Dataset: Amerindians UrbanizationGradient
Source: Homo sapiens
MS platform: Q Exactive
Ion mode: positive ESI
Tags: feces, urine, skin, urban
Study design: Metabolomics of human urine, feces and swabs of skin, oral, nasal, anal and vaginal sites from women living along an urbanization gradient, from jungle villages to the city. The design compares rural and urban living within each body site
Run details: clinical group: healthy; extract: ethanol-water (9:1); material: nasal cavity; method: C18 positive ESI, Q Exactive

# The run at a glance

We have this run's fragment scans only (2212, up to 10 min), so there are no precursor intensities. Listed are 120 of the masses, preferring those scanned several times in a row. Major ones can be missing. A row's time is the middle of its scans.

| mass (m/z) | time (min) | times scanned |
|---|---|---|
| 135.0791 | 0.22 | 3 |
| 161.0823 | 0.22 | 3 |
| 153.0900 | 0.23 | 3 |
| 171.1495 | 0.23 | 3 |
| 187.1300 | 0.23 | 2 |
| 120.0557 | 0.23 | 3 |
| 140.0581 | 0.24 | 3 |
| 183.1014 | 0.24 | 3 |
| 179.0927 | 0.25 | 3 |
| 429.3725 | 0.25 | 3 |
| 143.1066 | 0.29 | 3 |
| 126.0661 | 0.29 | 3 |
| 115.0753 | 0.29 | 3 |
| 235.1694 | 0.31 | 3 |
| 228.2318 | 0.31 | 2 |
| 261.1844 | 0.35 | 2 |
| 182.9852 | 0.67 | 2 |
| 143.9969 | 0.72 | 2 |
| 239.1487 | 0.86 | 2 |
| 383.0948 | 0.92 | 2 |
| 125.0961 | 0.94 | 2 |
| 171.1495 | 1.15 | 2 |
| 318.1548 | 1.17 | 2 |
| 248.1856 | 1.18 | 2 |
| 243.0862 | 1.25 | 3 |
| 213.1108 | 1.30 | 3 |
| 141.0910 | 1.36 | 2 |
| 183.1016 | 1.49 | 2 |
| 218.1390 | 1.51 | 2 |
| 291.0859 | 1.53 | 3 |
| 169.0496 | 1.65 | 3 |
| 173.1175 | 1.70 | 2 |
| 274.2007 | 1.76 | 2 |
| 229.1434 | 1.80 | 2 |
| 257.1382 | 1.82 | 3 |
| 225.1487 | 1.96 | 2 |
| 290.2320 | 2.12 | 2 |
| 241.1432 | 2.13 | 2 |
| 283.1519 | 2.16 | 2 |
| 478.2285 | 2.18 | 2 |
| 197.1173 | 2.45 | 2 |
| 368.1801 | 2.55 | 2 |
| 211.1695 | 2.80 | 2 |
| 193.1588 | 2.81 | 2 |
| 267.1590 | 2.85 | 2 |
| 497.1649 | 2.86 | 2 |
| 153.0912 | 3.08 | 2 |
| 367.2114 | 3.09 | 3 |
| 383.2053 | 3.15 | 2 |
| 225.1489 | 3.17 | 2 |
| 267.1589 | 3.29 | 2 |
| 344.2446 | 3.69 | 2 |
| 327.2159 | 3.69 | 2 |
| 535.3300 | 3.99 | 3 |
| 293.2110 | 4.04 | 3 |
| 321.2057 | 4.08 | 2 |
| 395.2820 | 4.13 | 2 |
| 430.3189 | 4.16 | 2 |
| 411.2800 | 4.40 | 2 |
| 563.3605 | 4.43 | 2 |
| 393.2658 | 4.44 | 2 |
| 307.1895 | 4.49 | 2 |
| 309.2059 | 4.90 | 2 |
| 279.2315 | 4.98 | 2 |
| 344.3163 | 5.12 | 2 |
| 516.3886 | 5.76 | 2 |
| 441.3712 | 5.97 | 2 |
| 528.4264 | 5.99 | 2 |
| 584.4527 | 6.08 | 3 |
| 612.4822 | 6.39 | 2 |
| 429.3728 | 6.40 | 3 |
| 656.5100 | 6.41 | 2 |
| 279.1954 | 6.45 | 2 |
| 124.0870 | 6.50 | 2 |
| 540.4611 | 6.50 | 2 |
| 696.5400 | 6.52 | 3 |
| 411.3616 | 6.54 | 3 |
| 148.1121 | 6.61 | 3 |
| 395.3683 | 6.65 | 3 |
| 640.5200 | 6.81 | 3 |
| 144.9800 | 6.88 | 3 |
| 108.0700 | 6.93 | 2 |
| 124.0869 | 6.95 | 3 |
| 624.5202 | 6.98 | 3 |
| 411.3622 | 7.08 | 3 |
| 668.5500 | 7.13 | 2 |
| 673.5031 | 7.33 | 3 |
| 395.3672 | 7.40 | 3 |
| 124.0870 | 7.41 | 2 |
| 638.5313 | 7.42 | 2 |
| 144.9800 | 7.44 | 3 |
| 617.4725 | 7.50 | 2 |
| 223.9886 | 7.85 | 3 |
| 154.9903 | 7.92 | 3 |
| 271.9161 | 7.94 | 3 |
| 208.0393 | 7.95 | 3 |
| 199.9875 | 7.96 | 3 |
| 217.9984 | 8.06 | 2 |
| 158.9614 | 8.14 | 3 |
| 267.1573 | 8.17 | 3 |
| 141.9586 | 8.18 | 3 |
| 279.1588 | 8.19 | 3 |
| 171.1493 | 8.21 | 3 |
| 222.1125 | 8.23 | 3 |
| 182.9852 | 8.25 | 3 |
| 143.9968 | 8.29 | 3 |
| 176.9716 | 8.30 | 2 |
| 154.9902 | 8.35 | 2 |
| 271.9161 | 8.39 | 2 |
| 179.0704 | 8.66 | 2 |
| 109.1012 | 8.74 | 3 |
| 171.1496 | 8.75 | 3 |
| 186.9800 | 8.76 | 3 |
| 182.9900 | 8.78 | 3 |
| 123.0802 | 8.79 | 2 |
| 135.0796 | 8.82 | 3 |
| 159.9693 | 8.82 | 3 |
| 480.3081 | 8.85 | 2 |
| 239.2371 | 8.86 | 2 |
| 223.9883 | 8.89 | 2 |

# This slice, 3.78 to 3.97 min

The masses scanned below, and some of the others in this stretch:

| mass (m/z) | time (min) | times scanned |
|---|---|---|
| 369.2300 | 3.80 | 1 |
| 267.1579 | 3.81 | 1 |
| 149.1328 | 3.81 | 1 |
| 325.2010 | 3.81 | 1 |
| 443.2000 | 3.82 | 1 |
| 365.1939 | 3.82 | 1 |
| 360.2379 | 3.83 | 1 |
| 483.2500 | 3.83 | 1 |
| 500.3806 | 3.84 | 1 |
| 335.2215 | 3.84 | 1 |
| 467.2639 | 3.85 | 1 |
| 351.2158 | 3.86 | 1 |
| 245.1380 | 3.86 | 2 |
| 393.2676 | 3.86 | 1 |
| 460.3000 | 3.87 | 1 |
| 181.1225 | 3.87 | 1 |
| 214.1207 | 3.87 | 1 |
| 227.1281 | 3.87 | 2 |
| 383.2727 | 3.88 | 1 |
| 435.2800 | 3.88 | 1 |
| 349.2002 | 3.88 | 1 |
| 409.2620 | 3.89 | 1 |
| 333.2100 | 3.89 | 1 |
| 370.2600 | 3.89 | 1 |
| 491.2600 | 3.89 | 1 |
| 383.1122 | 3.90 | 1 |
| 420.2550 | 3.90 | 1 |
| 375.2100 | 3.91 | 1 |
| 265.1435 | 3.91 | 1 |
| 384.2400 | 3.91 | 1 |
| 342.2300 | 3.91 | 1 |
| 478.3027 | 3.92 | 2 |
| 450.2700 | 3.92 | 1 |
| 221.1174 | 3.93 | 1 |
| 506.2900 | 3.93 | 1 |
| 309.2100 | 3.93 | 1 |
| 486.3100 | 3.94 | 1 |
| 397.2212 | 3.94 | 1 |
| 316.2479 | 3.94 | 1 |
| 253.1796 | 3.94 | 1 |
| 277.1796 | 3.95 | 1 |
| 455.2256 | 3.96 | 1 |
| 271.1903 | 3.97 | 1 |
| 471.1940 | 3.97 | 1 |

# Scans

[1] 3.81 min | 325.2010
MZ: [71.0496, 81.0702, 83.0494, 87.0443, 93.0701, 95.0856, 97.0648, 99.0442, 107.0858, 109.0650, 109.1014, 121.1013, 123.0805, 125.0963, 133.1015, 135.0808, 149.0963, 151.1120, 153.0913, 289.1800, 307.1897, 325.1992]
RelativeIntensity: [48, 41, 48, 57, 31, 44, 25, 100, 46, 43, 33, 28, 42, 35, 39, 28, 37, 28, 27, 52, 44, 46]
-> Ion formula C18H29O5+; adduct and structure open. This scan alone may not settle the call.
Peak assignments:
- 325.1992: C18H29O5+ (precursor)
- 307.1897: C18H27O4+ (H2O lost)
- 289.1800: C18H25O3+ (2 H2O lost)
- 153.0913: C9H13O2+
- 151.1120: C10H15O+
- 149.0963: C10H13O+
- 135.0808: C9H11O+
- 109.1014: C8H13+
- 109.0650: C7H9O+
- 107.0858: C8H11+
- 99.0442: C5H7O2+
- 97.0648: C6H9O+
- 95.0856: C7H11+
- 93.0701: C7H9+
- 87.0443: C4H7O2+
- 83.0494: C5H7O+
- 81.0702: C6H9+
- 71.0496: C4H7O+

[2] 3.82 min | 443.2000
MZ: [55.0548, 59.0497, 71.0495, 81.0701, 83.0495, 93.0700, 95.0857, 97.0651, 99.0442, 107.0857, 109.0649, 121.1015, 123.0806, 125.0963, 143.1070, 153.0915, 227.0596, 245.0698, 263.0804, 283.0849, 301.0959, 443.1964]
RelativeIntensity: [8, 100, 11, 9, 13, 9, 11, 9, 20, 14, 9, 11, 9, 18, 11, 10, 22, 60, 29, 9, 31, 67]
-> Low-mass fragments fit 143.1070 C8H15O2+, 107.0857 C8H11+, 97.0651 C6H9O+, 95.0857 C7H11+, 93.0700 C7H9+, 83.0495 C5H7O+, 81.0701 C6H9+, 71.0495 C4H7O+, 59.0497 C3H7O+, 55.0548 C4H7+. Ranked ion formulas (unconfirmed): C24H31N2O4S+ 0.43. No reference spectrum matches.

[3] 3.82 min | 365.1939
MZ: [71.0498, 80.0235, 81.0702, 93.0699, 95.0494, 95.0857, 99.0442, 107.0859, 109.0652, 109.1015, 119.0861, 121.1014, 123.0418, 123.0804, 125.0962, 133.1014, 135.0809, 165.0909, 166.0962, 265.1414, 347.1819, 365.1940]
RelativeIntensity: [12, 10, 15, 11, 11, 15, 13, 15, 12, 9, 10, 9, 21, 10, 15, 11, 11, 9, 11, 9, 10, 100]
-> Tentative composition C20H29O6+. This scan alone may not settle the call.
Peak assignments:
- 365.1940: C20H29O6+ (precursor)
- 165.0909: C10H13O2+
- 135.0809: C9H11O+
- 119.0861: C9H11+
- 109.1015: C8H13+
- 109.0652: C7H9O+
- 107.0859: C8H11+
- 99.0442: C5H7O2+
- 95.0857: C7H11+
- 95.0494: C6H7O+
- 93.0699: C7H9+
- 81.0702: C6H9+
- 71.0498: C4H7O+

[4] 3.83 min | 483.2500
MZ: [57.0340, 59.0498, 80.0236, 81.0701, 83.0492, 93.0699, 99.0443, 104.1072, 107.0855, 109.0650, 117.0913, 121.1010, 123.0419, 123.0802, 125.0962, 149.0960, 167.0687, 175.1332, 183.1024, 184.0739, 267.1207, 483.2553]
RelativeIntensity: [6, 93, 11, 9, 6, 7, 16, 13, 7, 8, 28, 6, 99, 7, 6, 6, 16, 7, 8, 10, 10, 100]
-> Low-mass fragments fit 117.0913 C6H13O2+, 107.0855 C8H11+, 104.1072 C5H14NO+, 99.0443 C5H7O2+, 93.0699 C7H9+, 81.0701 C6H9+, 80.0236 C3H2N3+, 59.0498 C3H7O+, 57.0340 C3H5O+. No confident formula. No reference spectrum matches.

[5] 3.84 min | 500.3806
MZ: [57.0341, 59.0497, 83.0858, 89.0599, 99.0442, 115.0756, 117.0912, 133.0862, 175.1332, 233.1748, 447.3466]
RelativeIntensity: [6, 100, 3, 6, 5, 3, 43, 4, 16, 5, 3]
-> [M+NH4]+ of C24H50O9, probably PPG (8), CC(O)COC(C)COC(C)COC(C)COC(C)COC(C)COC(C)COC(C)CO. Class: Organooxygen compounds.
Ranked candidates for C24H50O9 [M+NH4]+:
- PPG (8), CC(O)COC(C)COC(C)COC(C)COC(C)COC(C)COC(C)COC(C)CO 71%
- CC(O)COC(C)COC(C)COC(C)COCC(C)OCC(C)OCC(C)OCC(C)O 6%
- none of these 23%
Peak assignments:
- 233.1748: C12H25O4+
- 175.1332: C9H19O3+
- 117.0912: C6H13O2+
- 99.0442: C5H7O2+
- 89.0599: C4H9O2+ (piece *COC(C)CO)
- 59.0497: C3H7O+
- 57.0341: C3H5O+

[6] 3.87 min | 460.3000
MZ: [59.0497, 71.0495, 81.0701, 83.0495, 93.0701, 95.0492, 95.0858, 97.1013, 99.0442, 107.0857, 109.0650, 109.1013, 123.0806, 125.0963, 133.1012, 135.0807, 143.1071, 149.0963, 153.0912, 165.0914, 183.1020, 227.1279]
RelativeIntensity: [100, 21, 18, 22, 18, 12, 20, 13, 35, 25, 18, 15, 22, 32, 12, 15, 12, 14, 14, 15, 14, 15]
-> Low-mass fragments fit 143.1071 C8H15O2+, 109.1013 C8H13+, 109.0650 C7H9O+, 107.0857 C8H11+, 97.1013 C7H13+, 95.0858 C7H11+, 93.0701 C7H9+, 83.0495 C5H7O+, 81.0701 C6H9+, 71.0495 C4H7O+, 59.0497 C3H7O+. No confident formula. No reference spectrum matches.

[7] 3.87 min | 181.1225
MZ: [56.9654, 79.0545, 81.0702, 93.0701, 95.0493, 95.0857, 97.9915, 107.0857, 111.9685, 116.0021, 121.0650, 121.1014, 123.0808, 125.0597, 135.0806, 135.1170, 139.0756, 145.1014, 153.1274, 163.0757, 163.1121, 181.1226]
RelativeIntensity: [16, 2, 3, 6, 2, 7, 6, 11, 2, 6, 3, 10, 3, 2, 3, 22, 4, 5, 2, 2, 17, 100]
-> [M+H]+ of C11H16O2, probably Dihydroactinidiolide, CC1(C)CCCC2(C)OC(=O)C=C12. Class: Benzofurans.
Ranked candidates for C11H16O2 [M+H]+:
- Dihydroactinidiolide, CC1(C)CCCC2(C)OC(=O)C=C12 80%
- none of these 20%
Peak assignments:
- 181.1226: C11H17O2+ (precursor)
- 163.1121: C11H15O+ (H2O lost)
- 153.1274: C10H17O+ (CO lost)
- 145.1014: C11H13+ (2 H2O lost)
- 139.0756: C8H11O2+ (C3H6 lost)
- 135.1170: C10H15+ (CH2O2 lost)
- 135.0806: C9H11O+ (C2H6O lost)
- 125.0597: C7H9O2+ (C4H8 lost)
- 121.0650: C8H9O+ (C3H8O lost)
- 107.0857: C8H11+ (C3H6O2 lost)
- 95.0857: C7H11+ (C4H6O2 lost)
- 95.0493: C6H7O+ (C5H10O lost)
- 93.0701: C7H9+ (C4H8O2 lost)
- 81.0702: C6H9+
- 79.0545: C6H7+

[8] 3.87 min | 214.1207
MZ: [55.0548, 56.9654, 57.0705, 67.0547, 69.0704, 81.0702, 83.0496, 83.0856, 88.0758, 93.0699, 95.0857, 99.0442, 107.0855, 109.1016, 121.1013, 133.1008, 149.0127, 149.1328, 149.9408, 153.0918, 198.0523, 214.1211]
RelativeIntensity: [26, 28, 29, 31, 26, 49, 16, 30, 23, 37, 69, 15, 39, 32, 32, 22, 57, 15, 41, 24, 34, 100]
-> Low-mass fragments fit 153.0918 C9H13O2+, 149.1328 C11H17+, 109.1016 C8H13+, 107.0855 C8H11+, 95.0857 C7H11+, 93.0699 C7H9+, 88.0758 C4H10NO+, 83.0856 C6H11+, 83.0496 C5H7O+, 81.0702 C6H9+, 69.0704 C5H9+, 67.0547 C5H7+, 57.0705 C4H9+, 55.0548 C4H7+. No confident formula. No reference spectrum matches.

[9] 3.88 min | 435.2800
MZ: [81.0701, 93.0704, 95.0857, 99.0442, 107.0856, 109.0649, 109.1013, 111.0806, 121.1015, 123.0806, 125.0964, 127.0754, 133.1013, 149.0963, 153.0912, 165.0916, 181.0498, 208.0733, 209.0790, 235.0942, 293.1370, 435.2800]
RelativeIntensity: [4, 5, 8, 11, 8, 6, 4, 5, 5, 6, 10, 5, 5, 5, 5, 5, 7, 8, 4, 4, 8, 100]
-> Low-mass fragments fit 109.1013 C8H13+, 107.0856 C8H11+, 95.0857 C7H11+, 93.0704 C7H9+, 81.0701 C6H9+. No confident formula. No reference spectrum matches.

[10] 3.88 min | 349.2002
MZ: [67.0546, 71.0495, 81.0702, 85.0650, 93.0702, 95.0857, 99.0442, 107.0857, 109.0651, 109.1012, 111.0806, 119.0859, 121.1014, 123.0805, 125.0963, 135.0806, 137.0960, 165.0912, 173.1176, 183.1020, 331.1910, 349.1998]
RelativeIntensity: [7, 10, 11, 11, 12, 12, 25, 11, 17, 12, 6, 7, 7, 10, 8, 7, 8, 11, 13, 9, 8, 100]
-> Ion formula C20H29O5+; adduct and structure open. This scan alone may not settle the call.
Peak assignments:
- 349.1998: C20H29O5+ (precursor)
- 331.1910: C20H27O4+ (H2O lost)
- 183.1020: C10H15O3+
- 173.1176: C9H17O3+
- 165.0912: C10H13O2+
- 137.0960: C9H13O+
- 135.0806: C9H11O+
- 119.0859: C9H11+
- 111.0806: C7H11O+
- 109.1012: C8H13+
- 109.0651: C7H9O+
- 107.0857: C8H11+
- 99.0442: C5H7O2+
- 95.0857: C7H11+
- 93.0702: C7H9+
- 85.0650: C5H9O+
- 81.0702: C6H9+
- 71.0495: C4H7O+
- 67.0546: C5H7+

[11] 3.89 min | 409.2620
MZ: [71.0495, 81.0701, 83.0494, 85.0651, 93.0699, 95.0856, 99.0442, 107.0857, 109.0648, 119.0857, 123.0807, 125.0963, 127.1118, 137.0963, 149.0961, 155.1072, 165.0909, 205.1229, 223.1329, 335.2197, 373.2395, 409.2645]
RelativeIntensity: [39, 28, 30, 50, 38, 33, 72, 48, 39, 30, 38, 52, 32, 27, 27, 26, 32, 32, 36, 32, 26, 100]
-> Ranked ion formulas (unconfirmed): C20H41O6S+ 0.88. The first would be C20H40O6S as [M+H]+. Assuming C20H41O6S+: peaks explained: 373.2395 C20H37O4S+, 223.1329 C13H19O3+, 205.1229 C13H17O2+, 165.0909 C10H13O2+, 155.1072 C9H15O2+, 149.0961 C10H13O+, 137.0963 C9H13O+, 127.1118 C8H15O+, 119.0857 C9H11+, 109.0648 C7H9O+, 107.0857 C8H11+, 99.0442 C5H7O2+, 95.0856 C7H11+, 93.0699 C7H9+, 85.0651 C5H9O+, 83.0494 C5H7O+, 81.0701 C6H9+, 71.0495 C4H7O+. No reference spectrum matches.

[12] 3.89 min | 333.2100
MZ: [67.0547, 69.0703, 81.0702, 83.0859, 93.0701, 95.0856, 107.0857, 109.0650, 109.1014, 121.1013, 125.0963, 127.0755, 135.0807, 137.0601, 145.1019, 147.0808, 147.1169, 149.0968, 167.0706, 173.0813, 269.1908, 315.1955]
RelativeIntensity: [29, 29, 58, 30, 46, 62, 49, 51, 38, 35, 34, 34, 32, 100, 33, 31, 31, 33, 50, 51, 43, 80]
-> Low-mass fragments fit 147.1169 C11H15+, 145.1019 C11H13+, 109.1014 C8H13+, 107.0857 C8H11+, 95.0856 C7H11+, 93.0701 C7H9+, 83.0859 C6H11+, 81.0702 C6H9+, 69.0703 C5H9+, 67.0547 C5H7+. No confident formula. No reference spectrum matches.

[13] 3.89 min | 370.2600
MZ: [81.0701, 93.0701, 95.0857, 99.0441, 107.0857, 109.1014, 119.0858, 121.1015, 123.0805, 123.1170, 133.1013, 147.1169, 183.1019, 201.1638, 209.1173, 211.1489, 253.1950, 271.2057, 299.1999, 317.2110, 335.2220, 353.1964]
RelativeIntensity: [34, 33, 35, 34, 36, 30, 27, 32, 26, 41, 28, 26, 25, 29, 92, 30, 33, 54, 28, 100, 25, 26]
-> Tentative composition C20H36NO5+.
Peak assignments:
- 335.2220: C20H31O4+ (H2O + NH3 lost)
- 317.2110: C20H29O3+ (2 H2O + NH3 lost)
- 299.1999: C20H27O2+
- 271.2057: C19H27O+
- 253.1950: C19H25+
- 209.1173: C12H17O3+
- 201.1638: C15H21+
- 183.1019: C10H15O3+
- 147.1169: C11H15+
- 123.1170: C9H15+
- 119.0858: C9H11+
- 109.1014: C8H13+
- 107.0857: C8H11+
- 99.0441: C5H7O2+
- 95.0857: C7H11+
- 93.0701: C7H9+
- 81.0701: C6H9+

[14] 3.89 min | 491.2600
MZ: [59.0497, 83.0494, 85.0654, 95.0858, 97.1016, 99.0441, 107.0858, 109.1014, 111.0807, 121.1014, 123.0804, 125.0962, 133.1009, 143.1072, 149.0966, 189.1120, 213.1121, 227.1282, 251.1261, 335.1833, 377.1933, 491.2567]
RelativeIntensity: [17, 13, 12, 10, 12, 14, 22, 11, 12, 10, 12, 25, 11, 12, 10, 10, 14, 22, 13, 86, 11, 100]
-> Low-mass fragments fit 149.0966 C10H13O+, 143.1072 C8H15O2+, 111.0807 C7H11O+, 109.1014 C8H13+, 107.0858 C8H11+, 97.1016 C7H13+, 95.0858 C7H11+, 85.0654 C5H9O+, 83.0494 C5H7O+, 59.0497 C3H7O+. Ranked ion formulas (unconfirmed): C22H39N2O10+ 0.30. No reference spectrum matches.

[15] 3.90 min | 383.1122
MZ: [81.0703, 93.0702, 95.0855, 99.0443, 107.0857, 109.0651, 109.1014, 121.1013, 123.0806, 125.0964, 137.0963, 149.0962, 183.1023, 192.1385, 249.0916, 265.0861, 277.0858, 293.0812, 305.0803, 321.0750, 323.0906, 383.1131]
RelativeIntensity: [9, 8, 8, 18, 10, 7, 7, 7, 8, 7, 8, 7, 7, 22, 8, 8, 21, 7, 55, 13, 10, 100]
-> Tentative composition C21H19O7+.
Peak assignments:
- 383.1131: C21H19O7+ (precursor)
- 323.0906: C19H15O5+ (C2H4O2 lost)
- 321.0750: C19H13O5+ (C2H6O2 lost)
- 305.0803: C19H13O4+ (C2H6O3 lost)
- 293.0812: C18H13O4+ (C3H6O3 lost)
- 277.0858: C18H13O3+
- 265.0861: C17H13O3+
- 249.0916: C17H13O2+
- 149.0962: C10H13O+
- 137.0963: C9H13O+
- 109.0651: C7H9O+
- 107.0857: C8H11+
- 99.0443: C5H7O2+
- 95.0855: C7H11+
- 93.0702: C7H9+
- 81.0703: C6H9+

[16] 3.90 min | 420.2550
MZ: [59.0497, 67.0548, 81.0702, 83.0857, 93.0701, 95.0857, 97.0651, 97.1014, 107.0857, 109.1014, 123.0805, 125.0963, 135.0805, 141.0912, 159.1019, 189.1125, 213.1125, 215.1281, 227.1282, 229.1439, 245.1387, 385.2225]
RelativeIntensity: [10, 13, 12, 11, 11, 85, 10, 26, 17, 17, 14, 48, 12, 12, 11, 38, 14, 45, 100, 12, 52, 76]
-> Low-mass fragments fit 159.1019 C8H15O3+, 109.1014 C8H13+, 107.0857 C8H11+, 97.1014 C7H13+, 97.0651 C6H9O+, 95.0857 C7H11+, 93.0701 C7H9+, 83.0857 C6H11+, 81.0702 C6H9+, 67.0548 C5H7+, 59.0497 C3H7O+. No confident formula. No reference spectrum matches.

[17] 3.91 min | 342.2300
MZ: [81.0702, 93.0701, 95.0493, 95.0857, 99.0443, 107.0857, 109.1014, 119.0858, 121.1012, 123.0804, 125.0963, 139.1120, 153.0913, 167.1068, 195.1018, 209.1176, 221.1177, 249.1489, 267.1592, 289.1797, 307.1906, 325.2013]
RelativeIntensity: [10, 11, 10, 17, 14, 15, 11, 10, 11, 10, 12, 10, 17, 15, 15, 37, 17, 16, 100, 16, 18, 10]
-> Low-mass fragments fit 139.1120 C9H15O+, 119.0858 C9H11+, 109.1014 C8H13+, 107.0857 C8H11+, 99.0443 C5H7O2+, 95.0857 C7H11+, 93.0701 C7H9+, 81.0702 C6H9+. No confident formula. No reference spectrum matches.

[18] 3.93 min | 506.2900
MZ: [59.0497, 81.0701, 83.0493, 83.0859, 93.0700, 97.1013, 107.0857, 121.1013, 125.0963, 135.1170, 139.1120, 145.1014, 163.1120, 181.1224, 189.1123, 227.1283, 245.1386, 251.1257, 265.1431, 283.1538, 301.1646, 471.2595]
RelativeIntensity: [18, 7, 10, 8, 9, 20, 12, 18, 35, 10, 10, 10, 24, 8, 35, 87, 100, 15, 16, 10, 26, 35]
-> Low-mass fragments fit 145.1014 C11H13+, 139.1120 C9H15O+, 135.1170 C10H15+, 107.0857 C8H11+, 97.1013 C7H13+, 93.0700 C7H9+, 83.0859 C6H11+, 83.0493 C5H7O+, 81.0701 C6H9+, 59.0497 C3H7O+. No confident formula. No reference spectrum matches.

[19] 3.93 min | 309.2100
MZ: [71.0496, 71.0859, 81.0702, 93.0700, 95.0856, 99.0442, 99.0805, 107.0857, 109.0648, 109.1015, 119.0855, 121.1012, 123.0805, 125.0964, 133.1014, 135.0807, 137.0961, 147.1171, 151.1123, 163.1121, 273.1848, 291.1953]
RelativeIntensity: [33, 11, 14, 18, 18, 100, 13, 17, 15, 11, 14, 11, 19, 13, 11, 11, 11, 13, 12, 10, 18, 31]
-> Low-mass fragments fit 147.1171 C11H15+, 119.0855 C9H11+, 109.1015 C8H13+, 107.0857 C8H11+, 95.0856 C7H11+, 93.0700 C7H9+, 81.0702 C6H9+, 71.0859 C5H11+, 71.0496 C4H7O+. No confident formula. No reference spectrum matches.

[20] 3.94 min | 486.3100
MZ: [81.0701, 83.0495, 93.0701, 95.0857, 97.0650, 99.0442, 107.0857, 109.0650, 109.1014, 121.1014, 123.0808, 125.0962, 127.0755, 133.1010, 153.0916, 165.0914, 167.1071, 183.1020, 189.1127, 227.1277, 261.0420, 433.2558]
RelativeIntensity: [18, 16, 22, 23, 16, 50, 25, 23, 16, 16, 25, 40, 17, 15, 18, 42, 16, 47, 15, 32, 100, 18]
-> Low-mass fragments fit 109.1014 C8H13+, 109.0650 C7H9O+, 107.0857 C8H11+, 97.0650 C6H9O+, 95.0857 C7H11+, 93.0701 C7H9+, 83.0495 C5H7O+, 81.0701 C6H9+. No confident formula. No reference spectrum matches.

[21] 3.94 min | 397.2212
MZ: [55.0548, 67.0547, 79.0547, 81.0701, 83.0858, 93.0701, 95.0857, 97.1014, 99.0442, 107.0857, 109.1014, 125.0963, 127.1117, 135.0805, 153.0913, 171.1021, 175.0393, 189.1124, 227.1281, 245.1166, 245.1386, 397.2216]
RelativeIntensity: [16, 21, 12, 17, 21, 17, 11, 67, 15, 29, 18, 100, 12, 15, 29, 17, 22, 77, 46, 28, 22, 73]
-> Tentative composition C19H34NaO7+. This ion alone may not settle the call.
Peak assignments:
- 397.2216: C19H34NaO7+ (precursor)
- 245.1386: C12H21O5+
- 227.1281: C12H19O4+
- 189.1124: C9H17O4+
- 175.0393: C10H7O3+
- 171.1021: C9H15O3+
- 153.0913: C9H13O2+
- 135.0805: C9H11O+
- 127.1117: C8H15O+
- 109.1014: C8H13+
- 107.0857: C8H11+
- 99.0442: C5H7O2+
- 97.1014: C7H13+
- 95.0857: C7H11+
- 93.0701: C7H9+
- 83.0858: C6H11+
- 81.0701: C6H9+
- 79.0547: C6H7+
- 67.0547: C5H7+
- 55.0548: C4H7+

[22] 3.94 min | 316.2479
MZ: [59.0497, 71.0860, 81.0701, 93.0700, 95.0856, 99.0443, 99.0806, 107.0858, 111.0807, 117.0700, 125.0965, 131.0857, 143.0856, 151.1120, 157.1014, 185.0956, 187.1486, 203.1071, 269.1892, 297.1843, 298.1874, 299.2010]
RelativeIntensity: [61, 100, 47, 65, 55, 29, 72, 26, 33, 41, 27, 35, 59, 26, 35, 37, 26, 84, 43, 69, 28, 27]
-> Tentative composition C17H34NO4+.
Peak assignments:
- 187.1486: C14H19+
- 157.1014: C12H13+
- 151.1120: C10H15O+
- 143.0856: C11H11+
- 131.0857: C10H11+
- 117.0700: C9H9+
- 111.0807: C7H11O+
- 107.0858: C8H11+
- 99.0806: C6H11O+
- 99.0443: C5H7O2+
- 95.0856: C7H11+
- 93.0700: C7H9+
- 81.0701: C6H9+
- 71.0860: C5H11+
- 59.0497: C3H7O+

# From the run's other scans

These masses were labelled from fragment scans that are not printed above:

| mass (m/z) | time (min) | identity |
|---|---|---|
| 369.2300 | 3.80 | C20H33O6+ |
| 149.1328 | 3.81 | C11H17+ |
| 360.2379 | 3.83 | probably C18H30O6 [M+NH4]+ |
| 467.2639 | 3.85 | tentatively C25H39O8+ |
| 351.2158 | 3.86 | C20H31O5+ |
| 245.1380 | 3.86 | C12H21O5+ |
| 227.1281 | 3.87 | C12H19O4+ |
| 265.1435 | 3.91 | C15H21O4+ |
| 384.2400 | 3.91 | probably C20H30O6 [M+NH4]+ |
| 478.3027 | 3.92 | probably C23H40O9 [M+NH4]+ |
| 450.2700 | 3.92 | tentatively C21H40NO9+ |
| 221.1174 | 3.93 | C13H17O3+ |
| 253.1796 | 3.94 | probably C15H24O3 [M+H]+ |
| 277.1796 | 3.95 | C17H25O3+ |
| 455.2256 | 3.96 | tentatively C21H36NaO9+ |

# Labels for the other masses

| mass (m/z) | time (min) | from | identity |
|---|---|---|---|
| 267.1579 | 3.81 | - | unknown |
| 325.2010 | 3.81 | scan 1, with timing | probably [M+H-H2O]+ of the molecule that gives 360.2379 (C18H30O6) |
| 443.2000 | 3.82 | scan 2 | unknown |
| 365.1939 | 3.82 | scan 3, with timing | tentatively C20H29O6+, though it may just be [M+Na]+ of the molecule that gives 360.2379 (C18H30O6) |
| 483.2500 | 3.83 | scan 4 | unknown |
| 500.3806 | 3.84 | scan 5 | likely PPG (8), C24H50O9 [M+NH4]+, usually a lab contaminant |
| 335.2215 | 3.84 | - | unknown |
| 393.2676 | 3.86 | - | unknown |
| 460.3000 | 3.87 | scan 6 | unknown |
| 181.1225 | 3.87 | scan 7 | likely Dihydroactinidiolide, C11H16O2 [M+H]+ |
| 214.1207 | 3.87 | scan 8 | unknown |
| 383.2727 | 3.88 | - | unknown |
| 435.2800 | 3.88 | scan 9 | unknown |
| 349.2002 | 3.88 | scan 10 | probably C20H29O5+ |
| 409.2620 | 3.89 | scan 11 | unknown |
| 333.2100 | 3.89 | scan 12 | unknown |
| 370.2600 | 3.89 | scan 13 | tentatively C20H36NO5+ |
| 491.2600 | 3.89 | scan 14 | unknown |
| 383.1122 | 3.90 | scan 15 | tentatively C21H19O7+ |
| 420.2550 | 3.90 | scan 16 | unknown |
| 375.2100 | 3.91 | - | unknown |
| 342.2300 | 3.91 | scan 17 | unknown |
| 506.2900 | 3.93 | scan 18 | unknown |
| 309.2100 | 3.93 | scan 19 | unknown |
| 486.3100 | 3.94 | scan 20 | unknown |
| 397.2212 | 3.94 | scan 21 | tentatively C19H34NaO7+ |
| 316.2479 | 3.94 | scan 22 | tentatively C17H34NO4+ |
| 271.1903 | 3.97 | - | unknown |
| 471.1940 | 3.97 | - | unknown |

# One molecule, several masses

- At 3.83 min, 2 masses probably come from one molecule, C18H30O6: 360.2379 [M+NH4]+ and 325.2010 [M+H-H2O]+.